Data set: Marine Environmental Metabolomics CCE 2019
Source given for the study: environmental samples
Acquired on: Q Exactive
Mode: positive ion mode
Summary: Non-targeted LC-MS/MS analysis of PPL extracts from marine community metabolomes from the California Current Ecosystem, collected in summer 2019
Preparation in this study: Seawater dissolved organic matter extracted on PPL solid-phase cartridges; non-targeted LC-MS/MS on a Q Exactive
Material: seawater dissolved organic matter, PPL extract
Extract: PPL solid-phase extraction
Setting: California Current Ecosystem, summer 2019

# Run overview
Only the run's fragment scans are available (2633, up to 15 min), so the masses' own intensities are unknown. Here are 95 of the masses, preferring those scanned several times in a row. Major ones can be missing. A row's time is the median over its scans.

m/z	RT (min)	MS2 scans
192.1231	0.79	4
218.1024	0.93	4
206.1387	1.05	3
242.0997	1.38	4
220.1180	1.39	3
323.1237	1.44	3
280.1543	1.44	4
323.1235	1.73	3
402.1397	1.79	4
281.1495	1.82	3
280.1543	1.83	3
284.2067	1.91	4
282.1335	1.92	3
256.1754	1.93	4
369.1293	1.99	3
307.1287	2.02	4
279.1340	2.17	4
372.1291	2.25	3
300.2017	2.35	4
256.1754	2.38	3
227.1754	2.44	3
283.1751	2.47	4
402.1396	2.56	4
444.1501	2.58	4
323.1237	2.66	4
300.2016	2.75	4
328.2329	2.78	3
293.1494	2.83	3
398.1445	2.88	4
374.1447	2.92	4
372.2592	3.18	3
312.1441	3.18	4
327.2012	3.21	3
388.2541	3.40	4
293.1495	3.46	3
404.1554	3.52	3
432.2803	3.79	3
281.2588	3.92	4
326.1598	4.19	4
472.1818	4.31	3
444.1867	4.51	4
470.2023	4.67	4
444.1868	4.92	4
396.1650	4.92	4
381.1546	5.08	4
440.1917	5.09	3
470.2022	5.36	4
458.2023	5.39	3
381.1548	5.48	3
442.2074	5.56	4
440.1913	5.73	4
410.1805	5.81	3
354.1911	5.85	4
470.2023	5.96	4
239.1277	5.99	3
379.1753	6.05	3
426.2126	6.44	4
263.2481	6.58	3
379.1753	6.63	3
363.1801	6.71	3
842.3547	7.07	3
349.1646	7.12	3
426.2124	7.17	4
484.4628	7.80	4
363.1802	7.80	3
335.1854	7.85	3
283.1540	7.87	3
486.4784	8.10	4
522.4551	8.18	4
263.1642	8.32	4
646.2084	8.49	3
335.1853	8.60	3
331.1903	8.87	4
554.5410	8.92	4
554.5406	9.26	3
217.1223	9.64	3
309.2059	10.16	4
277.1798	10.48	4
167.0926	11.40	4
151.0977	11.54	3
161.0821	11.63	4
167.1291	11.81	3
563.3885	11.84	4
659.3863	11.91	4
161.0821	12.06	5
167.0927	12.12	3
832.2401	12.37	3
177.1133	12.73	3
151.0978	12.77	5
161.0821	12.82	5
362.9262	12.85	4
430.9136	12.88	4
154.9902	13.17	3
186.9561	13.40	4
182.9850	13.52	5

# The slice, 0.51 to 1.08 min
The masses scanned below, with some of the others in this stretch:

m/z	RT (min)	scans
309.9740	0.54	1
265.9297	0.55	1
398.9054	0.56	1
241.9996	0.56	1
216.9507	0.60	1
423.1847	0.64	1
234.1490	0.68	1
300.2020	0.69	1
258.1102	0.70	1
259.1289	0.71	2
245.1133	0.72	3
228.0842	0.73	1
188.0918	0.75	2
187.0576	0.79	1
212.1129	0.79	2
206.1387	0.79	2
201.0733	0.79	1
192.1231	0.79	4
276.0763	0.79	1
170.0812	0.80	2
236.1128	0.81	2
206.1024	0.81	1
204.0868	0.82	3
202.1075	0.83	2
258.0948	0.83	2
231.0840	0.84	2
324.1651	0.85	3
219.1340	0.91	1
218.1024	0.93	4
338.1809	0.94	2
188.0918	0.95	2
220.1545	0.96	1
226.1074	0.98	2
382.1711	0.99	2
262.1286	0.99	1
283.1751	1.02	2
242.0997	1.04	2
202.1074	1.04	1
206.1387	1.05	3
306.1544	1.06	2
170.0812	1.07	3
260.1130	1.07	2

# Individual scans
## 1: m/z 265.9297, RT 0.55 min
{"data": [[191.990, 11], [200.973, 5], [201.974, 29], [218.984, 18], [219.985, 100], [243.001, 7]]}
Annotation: Likely inorganic or metal-containing ion. Confidence 0.80.

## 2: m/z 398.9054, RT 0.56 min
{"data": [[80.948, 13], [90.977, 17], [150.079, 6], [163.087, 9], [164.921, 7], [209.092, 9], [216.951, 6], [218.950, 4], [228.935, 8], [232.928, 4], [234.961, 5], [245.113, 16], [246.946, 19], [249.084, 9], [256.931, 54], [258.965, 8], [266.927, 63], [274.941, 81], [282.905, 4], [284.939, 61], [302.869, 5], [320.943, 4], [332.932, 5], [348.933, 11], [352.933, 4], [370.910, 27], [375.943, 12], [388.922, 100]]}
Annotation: Likely inorganic or metal-containing ion. Confidence 0.80.

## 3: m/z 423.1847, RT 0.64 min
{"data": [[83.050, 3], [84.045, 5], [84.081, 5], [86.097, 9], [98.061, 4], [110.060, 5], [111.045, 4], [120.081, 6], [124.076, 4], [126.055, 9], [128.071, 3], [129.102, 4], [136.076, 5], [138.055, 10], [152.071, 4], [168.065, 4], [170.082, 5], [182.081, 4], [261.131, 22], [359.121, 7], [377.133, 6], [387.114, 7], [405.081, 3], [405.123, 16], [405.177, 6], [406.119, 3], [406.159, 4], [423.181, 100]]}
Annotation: Losses from the precursor: NH3 to 406.159. Low-mass fragments fit 170.082 C8H12NO3+, 152.071 C8H10NO2+, 138.055 C7H8NO2+, 136.076 C8H10NO+, 129.102 C6H13N2O+, 128.071 C6H10NO2+, 126.055 C6H8NO2+, 124.076 C7H10NO+, 120.081 C8H10N+, 111.045 C6H7O2+, 110.060 C6H8NO+, 98.061 C5H8NO+, 86.097 C5H12N+, 84.081 C5H10N+, 84.045 C4H6NO+, 83.050 C5H7O+. Possible markers: 136.076 (tyrosine immonium), 120.081 (phenylalanine immonium), 86.097 (leucine or isoleucine immonium). No formula scored well. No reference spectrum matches.

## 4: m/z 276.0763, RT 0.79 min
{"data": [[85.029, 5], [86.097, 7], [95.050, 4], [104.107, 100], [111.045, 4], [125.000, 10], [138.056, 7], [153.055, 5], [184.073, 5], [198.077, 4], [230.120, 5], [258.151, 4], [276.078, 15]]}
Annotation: Low-mass fragments fit 153.055 C8H9O3+, 104.107 C5H14NO+, 86.097 C5H12N+, 85.029 C4H5O2+. Possible markers: 104.107 (choline). Tentative formulas, best first: C7H20NO6P2+, score 0.10. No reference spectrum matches.

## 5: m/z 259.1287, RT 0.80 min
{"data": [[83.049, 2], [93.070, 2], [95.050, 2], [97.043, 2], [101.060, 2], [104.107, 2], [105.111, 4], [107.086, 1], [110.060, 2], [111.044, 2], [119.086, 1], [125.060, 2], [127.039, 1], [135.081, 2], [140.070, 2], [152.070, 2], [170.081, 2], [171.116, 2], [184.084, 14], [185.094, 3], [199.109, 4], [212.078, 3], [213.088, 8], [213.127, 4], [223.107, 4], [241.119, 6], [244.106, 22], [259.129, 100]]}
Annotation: Likely formula C11H18N2O5 ([M+H]+, ion C11H19N2O5+). Confidence 0.92. Likely class: Carboxylic acids and derivatives.
Annotated peaks: m/z 259.129 C11H19N2O5+ precursor; m/z 244.106 C10H16N2O5+•; m/z 241.119 C11H17N2O4+ (H2O lost); m/z 223.107 C11H15N2O3+ (2 H2O lost); m/z 213.088 C9H13N2O4+ (C2H6O lost); m/z 185.094 C8H13N2O3+ (C3H6O2 lost); m/z 184.084 C8H12N2O3+•; m/z 170.081 C8H12NO3+ (C3H7NO2 lost); m/z 152.070 C8H10NO2+; m/z 135.081 C9H11O+; m/z 127.039 C6H7O3+; m/z 125.060 C7H9O2+; m/z 119.086 C9H11+; m/z 111.044 C6H7O2+; m/z 110.060 C6H8NO+; m/z 107.086 C8H11+; m/z 104.107 C5H14NO+; m/z 101.060 C5H9O2+; m/z 95.050 C6H7O+; m/z 93.070 C7H9+; m/z 83.049 C5H7O+

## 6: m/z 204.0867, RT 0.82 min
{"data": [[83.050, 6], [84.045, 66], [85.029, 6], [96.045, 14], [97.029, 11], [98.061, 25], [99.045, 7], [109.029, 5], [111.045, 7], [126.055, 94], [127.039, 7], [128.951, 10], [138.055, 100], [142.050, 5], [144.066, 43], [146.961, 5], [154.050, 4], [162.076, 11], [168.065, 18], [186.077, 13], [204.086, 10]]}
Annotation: Composition C8H14NO5+; not identified further. Confidence 1.00. Likely class: Organooxygen compounds. Possibly formed in the source.
Annotated peaks: m/z 204.086 C8H14NO5+ precursor; m/z 186.077 C8H12NO4+ (H2O lost); m/z 168.065 C8H10NO3+ (2 H2O lost); m/z 162.076 C6H12NO4+ (C2H2O lost); m/z 154.050 C7H8NO3+; m/z 144.066 C6H10NO3+ (C2H4O2 lost); m/z 142.050 C6H8NO3+ (C2H6O2 lost); m/z 138.055 C7H8NO2+; m/z 127.039 C6H7O3+ (C2H7NO2 lost); m/z 126.055 C6H8NO2+ (C2H6O3 lost); m/z 111.045 C6H7O2+ (C2H7NO3 lost); m/z 109.029 C6H5O2+; m/z 99.045 C5H7O2+; m/z 98.061 C5H8NO+; m/z 97.029 C5H5O2+; m/z 96.045 C5H6NO+; m/z 85.029 C4H5O2+; m/z 84.045 C4H6NO+; m/z 83.050 C5H7O+

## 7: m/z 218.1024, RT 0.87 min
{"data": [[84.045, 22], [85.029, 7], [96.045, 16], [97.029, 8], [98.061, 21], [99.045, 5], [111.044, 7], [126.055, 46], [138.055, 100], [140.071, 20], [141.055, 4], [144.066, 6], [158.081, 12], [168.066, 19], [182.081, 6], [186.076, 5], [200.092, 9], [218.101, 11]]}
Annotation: Composition C9H16NO5+; not identified further. Confidence 1.00.
Annotated peaks: m/z 218.101 C9H16NO5+ precursor; m/z 200.092 C9H14NO4+ (H2O lost); m/z 186.076 C8H12NO4+ (CH4O lost); m/z 182.081 C9H12NO3+ (2 H2O lost); m/z 168.066 C8H10NO3+; m/z 158.081 C7H12NO3+ (C2H4O2 lost); m/z 144.066 C6H10NO3+ (C3H6O2 lost); m/z 141.055 C7H9O3+ (C2H7NO2 lost); m/z 140.071 C7H10NO2+ (C2H6O3 lost); m/z 138.055 C7H8NO2+; m/z 126.055 C6H8NO2+ (C3H8O3 lost); m/z 111.044 C6H7O2+; m/z 99.045 C5H7O2+; m/z 98.061 C5H8NO+; m/z 97.029 C5H5O2+; m/z 96.045 C5H6NO+; m/z 85.029 C4H5O2+; m/z 84.045 C4H6NO+

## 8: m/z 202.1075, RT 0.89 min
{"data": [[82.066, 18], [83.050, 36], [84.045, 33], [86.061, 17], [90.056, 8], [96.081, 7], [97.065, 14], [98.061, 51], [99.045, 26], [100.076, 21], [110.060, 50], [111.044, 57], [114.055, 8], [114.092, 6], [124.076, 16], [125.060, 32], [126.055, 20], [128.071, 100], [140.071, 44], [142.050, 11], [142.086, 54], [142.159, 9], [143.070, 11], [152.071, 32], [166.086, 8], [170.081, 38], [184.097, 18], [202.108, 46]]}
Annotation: Composition C9H16NO4+; not identified further. Confidence 1.00.
Annotated peaks: m/z 202.108 C9H16NO4+ precursor; m/z 184.097 C9H14NO3+ (H2O lost); m/z 170.081 C8H12NO3+ (CH4O lost); m/z 166.086 C9H12NO2+ (2 H2O lost); m/z 152.071 C8H10NO2+; m/z 143.070 C7H11O3+ (C2H5NO lost); m/z 142.086 C7H12NO2+ (C2H4O2 lost); m/z 142.050 C6H8NO3+ (C3H8O lost); m/z 140.071 C7H10NO2+ (C2H6O2 lost); m/z 128.071 C6H10NO2+ (C3H6O2 lost); m/z 126.055 C6H8NO2+ (C3H8O2 lost); m/z 125.060 C7H9O2+ (C2H7NO2 lost); m/z 124.076 C7H10NO+ (C2H6O3 lost); m/z 114.092 C6H12NO+ (C3H4O3 lost); m/z 114.055 C5H8NO2+ (C4H8O2 lost); m/z 111.044 C6H7O2+ (C3H9NO2 lost); m/z 110.060 C6H8NO+ (C3H8O3 lost); m/z 100.076 C5H10NO+; m/z 99.045 C5H7O2+; m/z 98.061 C5H8NO+; m/z 97.065 C6H9O+; m/z 96.081 C6H10N+; m/z 90.056 C3H8NO2+; m/z 86.061 C4H8NO+; m/z 84.045 C4H6NO+; m/z 83.050 C5H7O+; m/z 82.066 C5H8N+

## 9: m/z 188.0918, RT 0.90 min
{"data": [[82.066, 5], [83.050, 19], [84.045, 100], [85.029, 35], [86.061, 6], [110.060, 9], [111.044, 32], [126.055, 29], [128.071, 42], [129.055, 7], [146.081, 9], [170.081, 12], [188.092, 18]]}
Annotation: Composition C8H14NO4+; not identified further. Confidence 1.00. Likely class: Organooxygen compounds.
Annotated peaks: m/z 188.092 C8H14NO4+ precursor; m/z 170.081 C8H12NO3+ (H2O lost); m/z 146.081 C6H12NO3+ (C2H2O lost); m/z 129.055 C6H9O3+ (C2H5NO lost); m/z 128.071 C6H10NO2+ (C2H4O2 lost); m/z 126.055 C6H8NO2+ (C2H6O2 lost); m/z 111.044 C6H7O2+ (C2H7NO2 lost); m/z 110.060 C6H8NO+ (C2H6O3 lost); m/z 86.061 C4H8NO+; m/z 85.029 C4H5O2+; m/z 84.045 C4H6NO+; m/z 83.050 C5H7O+; m/z 82.066 C5H8N+

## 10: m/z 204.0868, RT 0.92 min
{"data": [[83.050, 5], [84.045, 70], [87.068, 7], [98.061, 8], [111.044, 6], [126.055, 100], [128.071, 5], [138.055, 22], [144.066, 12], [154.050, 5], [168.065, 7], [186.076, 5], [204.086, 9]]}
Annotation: Composition C8H14NO5+; not identified further. Possibly formed in the source. Confidence 1.00.
Annotated peaks: m/z 204.086 C8H14NO5+ precursor; m/z 186.076 C8H12NO4+ (H2O lost); m/z 168.065 C8H10NO3+ (2 H2O lost); m/z 154.050 C7H8NO3+; m/z 144.066 C6H10NO3+ (C2H4O2 lost); m/z 138.055 C7H8NO2+; m/z 128.071 C6H10NO2+ (C2H4O3 lost); m/z 126.055 C6H8NO2+ (C2H6O3 lost); m/z 111.044 C6H7O2+ (C2H7NO3 lost); m/z 98.061 C5H8NO+; m/z 84.045 C4H6NO+; m/z 83.050 C5H7O+

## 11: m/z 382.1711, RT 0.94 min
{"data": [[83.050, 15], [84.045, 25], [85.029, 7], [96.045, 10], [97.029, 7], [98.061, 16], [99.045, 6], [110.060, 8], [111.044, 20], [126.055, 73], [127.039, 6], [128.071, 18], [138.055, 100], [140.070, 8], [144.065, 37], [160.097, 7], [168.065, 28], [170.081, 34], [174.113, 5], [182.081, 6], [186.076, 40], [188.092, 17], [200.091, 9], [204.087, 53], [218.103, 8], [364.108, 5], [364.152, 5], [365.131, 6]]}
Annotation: Likely formula C15H27NO10 ([M+H]+, ion C15H28NO10+). Confidence 0.96. Likely class: Organooxygen compounds.
Annotated peaks: m/z 218.103 C9H16NO5+; m/z 204.087 C8H14NO5+; m/z 188.092 C8H14NO4+; m/z 186.076 C8H12NO4+; m/z 182.081 C9H12NO3+; m/z 174.113 C8H16NO3+; m/z 170.081 C8H12NO3+; m/z 168.065 C8H10NO3+; m/z 160.097 C7H14NO3+; m/z 144.065 C6H10NO3+; m/z 140.070 C7H10NO2+; m/z 138.055 C7H8NO2+; m/z 128.071 C6H10NO2+; m/z 127.039 C6H7O3+; m/z 126.055 C6H8NO2+; m/z 111.044 C6H7O2+; m/z 110.060 C6H8NO+; m/z 99.045 C5H7O2+; m/z 98.061 C5H8NO+; m/z 97.029 C5H5O2+; m/z 96.045 C5H6NO+; m/z 85.029 C4H5O2+; m/z 84.045 C4H6NO+; m/z 83.050 C5H7O+

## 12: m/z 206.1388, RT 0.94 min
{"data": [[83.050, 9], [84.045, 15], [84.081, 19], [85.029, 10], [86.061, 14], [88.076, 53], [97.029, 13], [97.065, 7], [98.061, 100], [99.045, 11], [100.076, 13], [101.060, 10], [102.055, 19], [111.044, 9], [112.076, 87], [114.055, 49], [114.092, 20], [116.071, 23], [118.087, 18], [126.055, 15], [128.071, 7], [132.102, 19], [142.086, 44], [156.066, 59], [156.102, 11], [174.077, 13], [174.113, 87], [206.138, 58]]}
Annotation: Composition C9H20NO4+; not identified further. Confidence 0.94.
Annotated peaks: m/z 206.138 C9H20NO4+ precursor; m/z 174.113 C8H16NO3+ (CH4O lost); m/z 156.102 C8H14NO2+; m/z 142.086 C7H12NO2+; m/z 132.102 C6H14NO2+ (C3H6O2 lost); m/z 128.071 C6H10NO2+; m/z 126.055 C6H8NO2+; m/z 118.087 C5H12NO2+ (C4H8O2 lost); m/z 116.071 C5H10NO2+ (C4H10O2 lost); m/z 114.092 C6H12NO+ (C3H8O3 lost); m/z 112.076 C6H10NO+; m/z 111.044 C6H7O2+; m/z 102.055 C4H8NO2+; m/z 101.060 C5H9O2+; m/z 100.076 C5H10NO+; m/z 99.045 C5H7O2+; m/z 98.061 C5H8NO+; m/z 97.065 C6H9O+; m/z 97.029 C5H5O2+; m/z 88.076 C4H10NO+; m/z 86.061 C4H8NO+; m/z 85.029 C4H5O2+; m/z 84.081 C5H10N+; m/z 84.045 C4H6NO+; m/z 83.050 C5H7O+

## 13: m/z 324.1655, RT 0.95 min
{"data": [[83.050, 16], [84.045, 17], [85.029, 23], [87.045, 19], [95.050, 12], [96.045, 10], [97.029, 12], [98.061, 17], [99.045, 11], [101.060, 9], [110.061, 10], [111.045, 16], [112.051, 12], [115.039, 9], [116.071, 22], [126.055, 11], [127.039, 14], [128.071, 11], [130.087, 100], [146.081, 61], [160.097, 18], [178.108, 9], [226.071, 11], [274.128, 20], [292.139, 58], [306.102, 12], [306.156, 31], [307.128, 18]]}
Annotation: Composition C13H26NO8+; not identified further. Confidence 0.98. Likely class: Organooxygen compounds.
Annotated peaks: m/z 306.156 C13H24NO7+ (H2O lost); m/z 292.139 C12H22NO7+ (CH4O lost); m/z 274.128 C12H20NO6+; m/z 226.071 C10H12NO5+; m/z 178.108 C7H16NO4+; m/z 160.097 C7H14NO3+; m/z 146.081 C6H12NO3+; m/z 130.087 C6H12NO2+; m/z 128.071 C6H10NO2+; m/z 127.039 C6H7O3+; m/z 126.055 C6H8NO2+; m/z 116.071 C5H10NO2+; m/z 115.039 C5H7O3+; m/z 111.045 C6H7O2+; m/z 110.061 C6H8NO+; m/z 101.060 C5H9O2+; m/z 99.045 C5H7O2+; m/z 98.061 C5H8NO+; m/z 97.029 C5H5O2+; m/z 96.045 C5H6NO+; m/z 95.050 C6H7O+; m/z 87.045 C4H7O2+; m/z 85.029 C4H5O2+; m/z 84.045 C4H6NO+; m/z 83.050 C5H7O+

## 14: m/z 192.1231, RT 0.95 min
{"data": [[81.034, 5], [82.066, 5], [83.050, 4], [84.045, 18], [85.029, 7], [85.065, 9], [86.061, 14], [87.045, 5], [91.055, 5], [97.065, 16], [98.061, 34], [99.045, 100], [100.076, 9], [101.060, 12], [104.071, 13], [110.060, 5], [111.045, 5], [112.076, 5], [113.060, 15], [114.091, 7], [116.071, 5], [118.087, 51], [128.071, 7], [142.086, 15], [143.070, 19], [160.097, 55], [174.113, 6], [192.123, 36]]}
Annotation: Composition C8H18NO4+; not identified further. Confidence 1.00.
Annotated peaks: m/z 192.123 C8H18NO4+ precursor; m/z 174.113 C8H16NO3+ (H2O lost); m/z 160.097 C7H14NO3+ (CH4O lost); m/z 143.070 C7H11O3+; m/z 142.086 C7H12NO2+; m/z 128.071 C6H10NO2+; m/z 118.087 C5H12NO2+ (C3H6O2 lost); m/z 116.071 C5H10NO2+ (C3H8O2 lost); m/z 114.091 C6H12NO+ (C2H6O3 lost); m/z 113.060 C6H9O2+; m/z 112.076 C6H10NO+; m/z 111.045 C6H7O2+; m/z 110.060 C6H8NO+; m/z 104.071 C4H10NO2+ (C4H8O2 lost); m/z 101.060 C5H9O2+ (C3H9NO2 lost); m/z 100.076 C5H10NO+ (C3H8O3 lost); m/z 99.045 C5H7O2+; m/z 98.061 C5H8NO+; m/z 97.065 C6H9O+; m/z 91.055 C7H7+; m/z 87.045 C4H7O2+; m/z 86.061 C4H8NO+; m/z 85.065 C5H9O+; m/z 85.029 C4H5O2+; m/z 84.045 C4H6NO+; m/z 83.050 C5H7O+; m/z 82.066 C5H8N+; m/z 81.034 C5H5O+

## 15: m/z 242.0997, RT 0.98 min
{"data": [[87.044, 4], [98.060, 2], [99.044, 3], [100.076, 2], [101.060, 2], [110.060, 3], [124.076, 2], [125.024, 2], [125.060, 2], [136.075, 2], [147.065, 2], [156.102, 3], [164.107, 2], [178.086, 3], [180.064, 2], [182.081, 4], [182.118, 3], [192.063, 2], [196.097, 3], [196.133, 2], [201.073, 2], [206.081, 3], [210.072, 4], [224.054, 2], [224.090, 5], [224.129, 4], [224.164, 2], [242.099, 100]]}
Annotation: Likely formula C9H17NO5 ([M+Na]+, ion C9H17NNaO5+). Confidence 0.93. Likely class: Organooxygen compounds. Another ion of the same compound would help confirm this.
Annotated peaks: m/z 242.099 C9H17NNaO5+ precursor; m/z 224.090 C9H15NNaO4+ (H2O lost); m/z 201.073 C7H14NaO5+ (C2H3N lost); m/z 182.081 C9H12NO3+; m/z 180.064 C7H11NNaO3+ (C2H6O2 lost); m/z 156.102 C8H14NO2+ (CH3NaO3 lost); m/z 147.065 C6H11O4+ (C3H6NNaO lost); m/z 136.075 C8H10NO+; m/z 125.060 C7H9O2+; m/z 125.024 C6H5O3+; m/z 124.076 C7H10NO+; m/z 110.060 C6H8NO+; m/z 101.060 C5H9O2+; m/z 100.076 C5H10NO+; m/z 99.044 C5H7O2+; m/z 98.060 C5H8NO+; m/z 87.044 C4H7O2+

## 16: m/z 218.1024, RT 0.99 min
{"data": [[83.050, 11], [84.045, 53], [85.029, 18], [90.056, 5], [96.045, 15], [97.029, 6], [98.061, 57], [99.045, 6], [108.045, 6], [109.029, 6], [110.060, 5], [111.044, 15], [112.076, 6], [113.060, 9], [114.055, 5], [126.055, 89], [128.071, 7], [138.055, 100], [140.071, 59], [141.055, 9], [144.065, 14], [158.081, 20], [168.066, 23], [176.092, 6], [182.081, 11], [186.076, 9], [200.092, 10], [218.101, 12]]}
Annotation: Composition C9H16NO5+; not identified further. Possibly formed in the source. Confidence 1.00.
Annotated peaks: m/z 218.101 C9H16NO5+ precursor; m/z 200.092 C9H14NO4+ (H2O lost); m/z 186.076 C8H12NO4+ (CH4O lost); m/z 182.081 C9H12NO3+ (2 H2O lost); m/z 176.092 C7H14NO4+ (C2H2O lost); m/z 168.066 C8H10NO3+; m/z 158.081 C7H12NO3+ (C2H4O2 lost); m/z 144.065 C6H10NO3+ (C3H6O2 lost); m/z 141.055 C7H9O3+ (C2H7NO2 lost); m/z 140.071 C7H10NO2+ (C2H6O3 lost); m/z 138.055 C7H8NO2+; m/z 128.071 C6H10NO2+ (C3H6O3 lost); m/z 126.055 C6H8NO2+ (C3H8O3 lost); m/z 114.055 C5H8NO2+; m/z 113.060 C6H9O2+; m/z 112.076 C6H10NO+; m/z 111.044 C6H7O2+; m/z 110.060 C6H8NO+; m/z 109.029 C6H5O2+; m/z 108.045 C6H6NO+; m/z 99.045 C5H7O2+; m/z 98.061 C5H8NO+; m/z 97.029 C5H5O2+; m/z 96.045 C5H6NO+; m/z 90.056 C3H8NO2+; m/z 85.029 C4H5O2+; m/z 84.045 C4H6NO+; m/z 83.050 C5H7O+

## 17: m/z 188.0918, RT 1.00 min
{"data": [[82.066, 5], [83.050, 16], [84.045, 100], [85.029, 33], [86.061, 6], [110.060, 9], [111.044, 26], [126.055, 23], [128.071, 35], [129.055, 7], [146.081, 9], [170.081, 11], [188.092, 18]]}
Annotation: Composition C8H14NO4+; not identified further. Possibly formed in the source. Confidence 1.00.
Annotated peaks: m/z 188.092 C8H14NO4+ precursor; m/z 170.081 C8H12NO3+ (H2O lost); m/z 146.081 C6H12NO3+ (C2H2O lost); m/z 129.055 C6H9O3+ (C2H5NO lost); m/z 128.071 C6H10NO2+ (C2H4O2 lost); m/z 126.055 C6H8NO2+ (C2H6O2 lost); m/z 111.044 C6H7O2+ (C2H7NO2 lost); m/z 110.060 C6H8NO+ (C2H6O3 lost); m/z 86.061 C4H8NO+; m/z 85.029 C4H5O2+; m/z 84.045 C4H6NO+; m/z 83.050 C5H7O+; m/z 82.066 C5H8N+

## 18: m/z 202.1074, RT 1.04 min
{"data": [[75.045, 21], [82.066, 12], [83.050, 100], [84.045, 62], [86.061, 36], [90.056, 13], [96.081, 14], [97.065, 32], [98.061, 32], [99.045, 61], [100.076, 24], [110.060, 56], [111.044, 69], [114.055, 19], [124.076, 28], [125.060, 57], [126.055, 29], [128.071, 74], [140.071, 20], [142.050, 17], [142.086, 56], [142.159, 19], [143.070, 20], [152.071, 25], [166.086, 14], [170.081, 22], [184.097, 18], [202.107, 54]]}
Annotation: Composition C9H16NO4+; not identified further. Confidence 1.00.
Annotated peaks: m/z 202.107 C9H16NO4+ precursor; m/z 184.097 C9H14NO3+ (H2O lost); m/z 170.081 C8H12NO3+ (CH4O lost); m/z 166.086 C9H12NO2+ (2 H2O lost); m/z 152.071 C8H10NO2+; m/z 143.070 C7H11O3+ (C2H5NO lost); m/z 142.086 C7H12NO2+ (C2H4O2 lost); m/z 142.050 C6H8NO3+ (C3H8O lost); m/z 140.071 C7H10NO2+ (C2H6O2 lost); m/z 128.071 C6H10NO2+ (C3H6O2 lost); m/z 126.055 C6H8NO2+ (C3H8O2 lost); m/z 125.060 C7H9O2+ (C2H7NO2 lost); m/z 124.076 C7H10NO+ (C2H6O3 lost); m/z 114.055 C5H8NO2+ (C4H8O2 lost); m/z 111.044 C6H7O2+ (C3H9NO2 lost); m/z 110.060 C6H8NO+ (C3H8O3 lost); m/z 100.076 C5H10NO+; m/z 99.045 C5H7O2+; m/z 98.061 C5H8NO+; m/z 97.065 C6H9O+; m/z 96.081 C6H10N+; m/z 90.056 C3H8NO2+; m/z 86.061 C4H8NO+; m/z 84.045 C4H6NO+; m/z 83.050 C5H7O+; m/z 82.066 C5H8N+; m/z 75.045 C3H7O2+

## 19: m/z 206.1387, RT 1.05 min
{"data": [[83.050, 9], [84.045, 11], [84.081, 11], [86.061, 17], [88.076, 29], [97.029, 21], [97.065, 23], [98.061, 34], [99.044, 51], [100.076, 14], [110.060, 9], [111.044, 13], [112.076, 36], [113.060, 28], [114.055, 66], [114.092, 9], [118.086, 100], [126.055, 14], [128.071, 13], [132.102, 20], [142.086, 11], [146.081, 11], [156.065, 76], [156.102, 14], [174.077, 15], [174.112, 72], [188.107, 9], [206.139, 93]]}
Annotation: Composition C9H20NO4+; not identified further. Confidence 0.94.
Annotated peaks: m/z 206.139 C9H20NO4+ precursor; m/z 174.112 C8H16NO3+ (CH4O lost); m/z 156.102 C8H14NO2+; m/z 146.081 C6H12NO3+ (C3H8O lost); m/z 142.086 C7H12NO2+; m/z 132.102 C6H14NO2+ (C3H6O2 lost); m/z 128.071 C6H10NO2+; m/z 126.055 C6H8NO2+; m/z 118.086 C5H12NO2+ (C4H8O2 lost); m/z 114.092 C6H12NO+ (C3H8O3 lost); m/z 113.060 C6H9O2+; m/z 112.076 C6H10NO+; m/z 111.044 C6H7O2+; m/z 110.060 C6H8NO+; m/z 100.076 C5H10NO+; m/z 99.044 C5H7O2+; m/z 98.061 C5H8NO+; m/z 97.065 C6H9O+; m/z 97.029 C5H5O2+; m/z 88.076 C4H10NO+; m/z 86.061 C4H8NO+; m/z 84.081 C5H10N+; m/z 84.045 C4H6NO+; m/z 83.050 C5H7O+

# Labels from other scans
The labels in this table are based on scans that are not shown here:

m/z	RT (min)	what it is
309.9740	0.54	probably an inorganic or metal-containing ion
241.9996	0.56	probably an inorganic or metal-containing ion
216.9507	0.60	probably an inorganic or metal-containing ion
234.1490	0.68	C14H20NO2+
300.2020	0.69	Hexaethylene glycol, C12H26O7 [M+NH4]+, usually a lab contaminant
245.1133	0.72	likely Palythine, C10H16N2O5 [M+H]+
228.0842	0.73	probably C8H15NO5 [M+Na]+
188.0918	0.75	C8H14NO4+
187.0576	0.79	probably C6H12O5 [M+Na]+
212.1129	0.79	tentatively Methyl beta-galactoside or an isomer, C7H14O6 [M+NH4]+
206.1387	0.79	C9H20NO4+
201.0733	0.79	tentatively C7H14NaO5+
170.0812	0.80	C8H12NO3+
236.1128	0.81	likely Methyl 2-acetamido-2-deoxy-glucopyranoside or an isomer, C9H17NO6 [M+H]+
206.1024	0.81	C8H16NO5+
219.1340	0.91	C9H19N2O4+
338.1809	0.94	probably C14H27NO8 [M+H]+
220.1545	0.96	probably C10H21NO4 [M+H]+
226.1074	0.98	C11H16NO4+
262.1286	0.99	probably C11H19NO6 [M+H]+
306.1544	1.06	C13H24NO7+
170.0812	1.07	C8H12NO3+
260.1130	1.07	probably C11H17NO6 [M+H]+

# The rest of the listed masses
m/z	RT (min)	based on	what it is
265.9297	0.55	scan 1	probably an inorganic or metal-containing ion
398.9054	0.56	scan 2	probably an inorganic or metal-containing ion
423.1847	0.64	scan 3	unknown
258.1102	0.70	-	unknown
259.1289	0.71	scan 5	probably C11H18N2O5 [M+H]+
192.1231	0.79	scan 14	C8H18NO4+
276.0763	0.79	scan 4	unknown
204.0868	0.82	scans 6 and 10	C8H14NO5+
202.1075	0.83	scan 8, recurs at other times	C9H16NO4+ (perhaps background, or a peak's tail)
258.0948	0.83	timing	probably [M+Na]+ of the molecule that gives 236.1128 (likely Methyl 2-acetamido-2-deoxy-glucopyranoside or an isomer)
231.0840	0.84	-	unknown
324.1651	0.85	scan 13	C13H26NO8+
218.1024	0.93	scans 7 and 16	C9H16NO5+
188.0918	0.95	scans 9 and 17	C8H14NO4+
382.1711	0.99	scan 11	probably C15H27NO10 [M+H]+
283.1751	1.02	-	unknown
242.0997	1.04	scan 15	probably C9H17NO5 [M+Na]+
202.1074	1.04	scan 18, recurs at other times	C9H16NO4+ (perhaps background, or a peak's tail)
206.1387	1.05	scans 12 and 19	C9H20NO4+

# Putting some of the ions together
- At 0.81 min, 2 masses probably come from one molecule, likely Methyl 2-acetamido-2-deoxy-glucopyranoside or an isomer (C9H17NO6): 236.1128 [M+H]+ and 258.0948 [M+Na]+.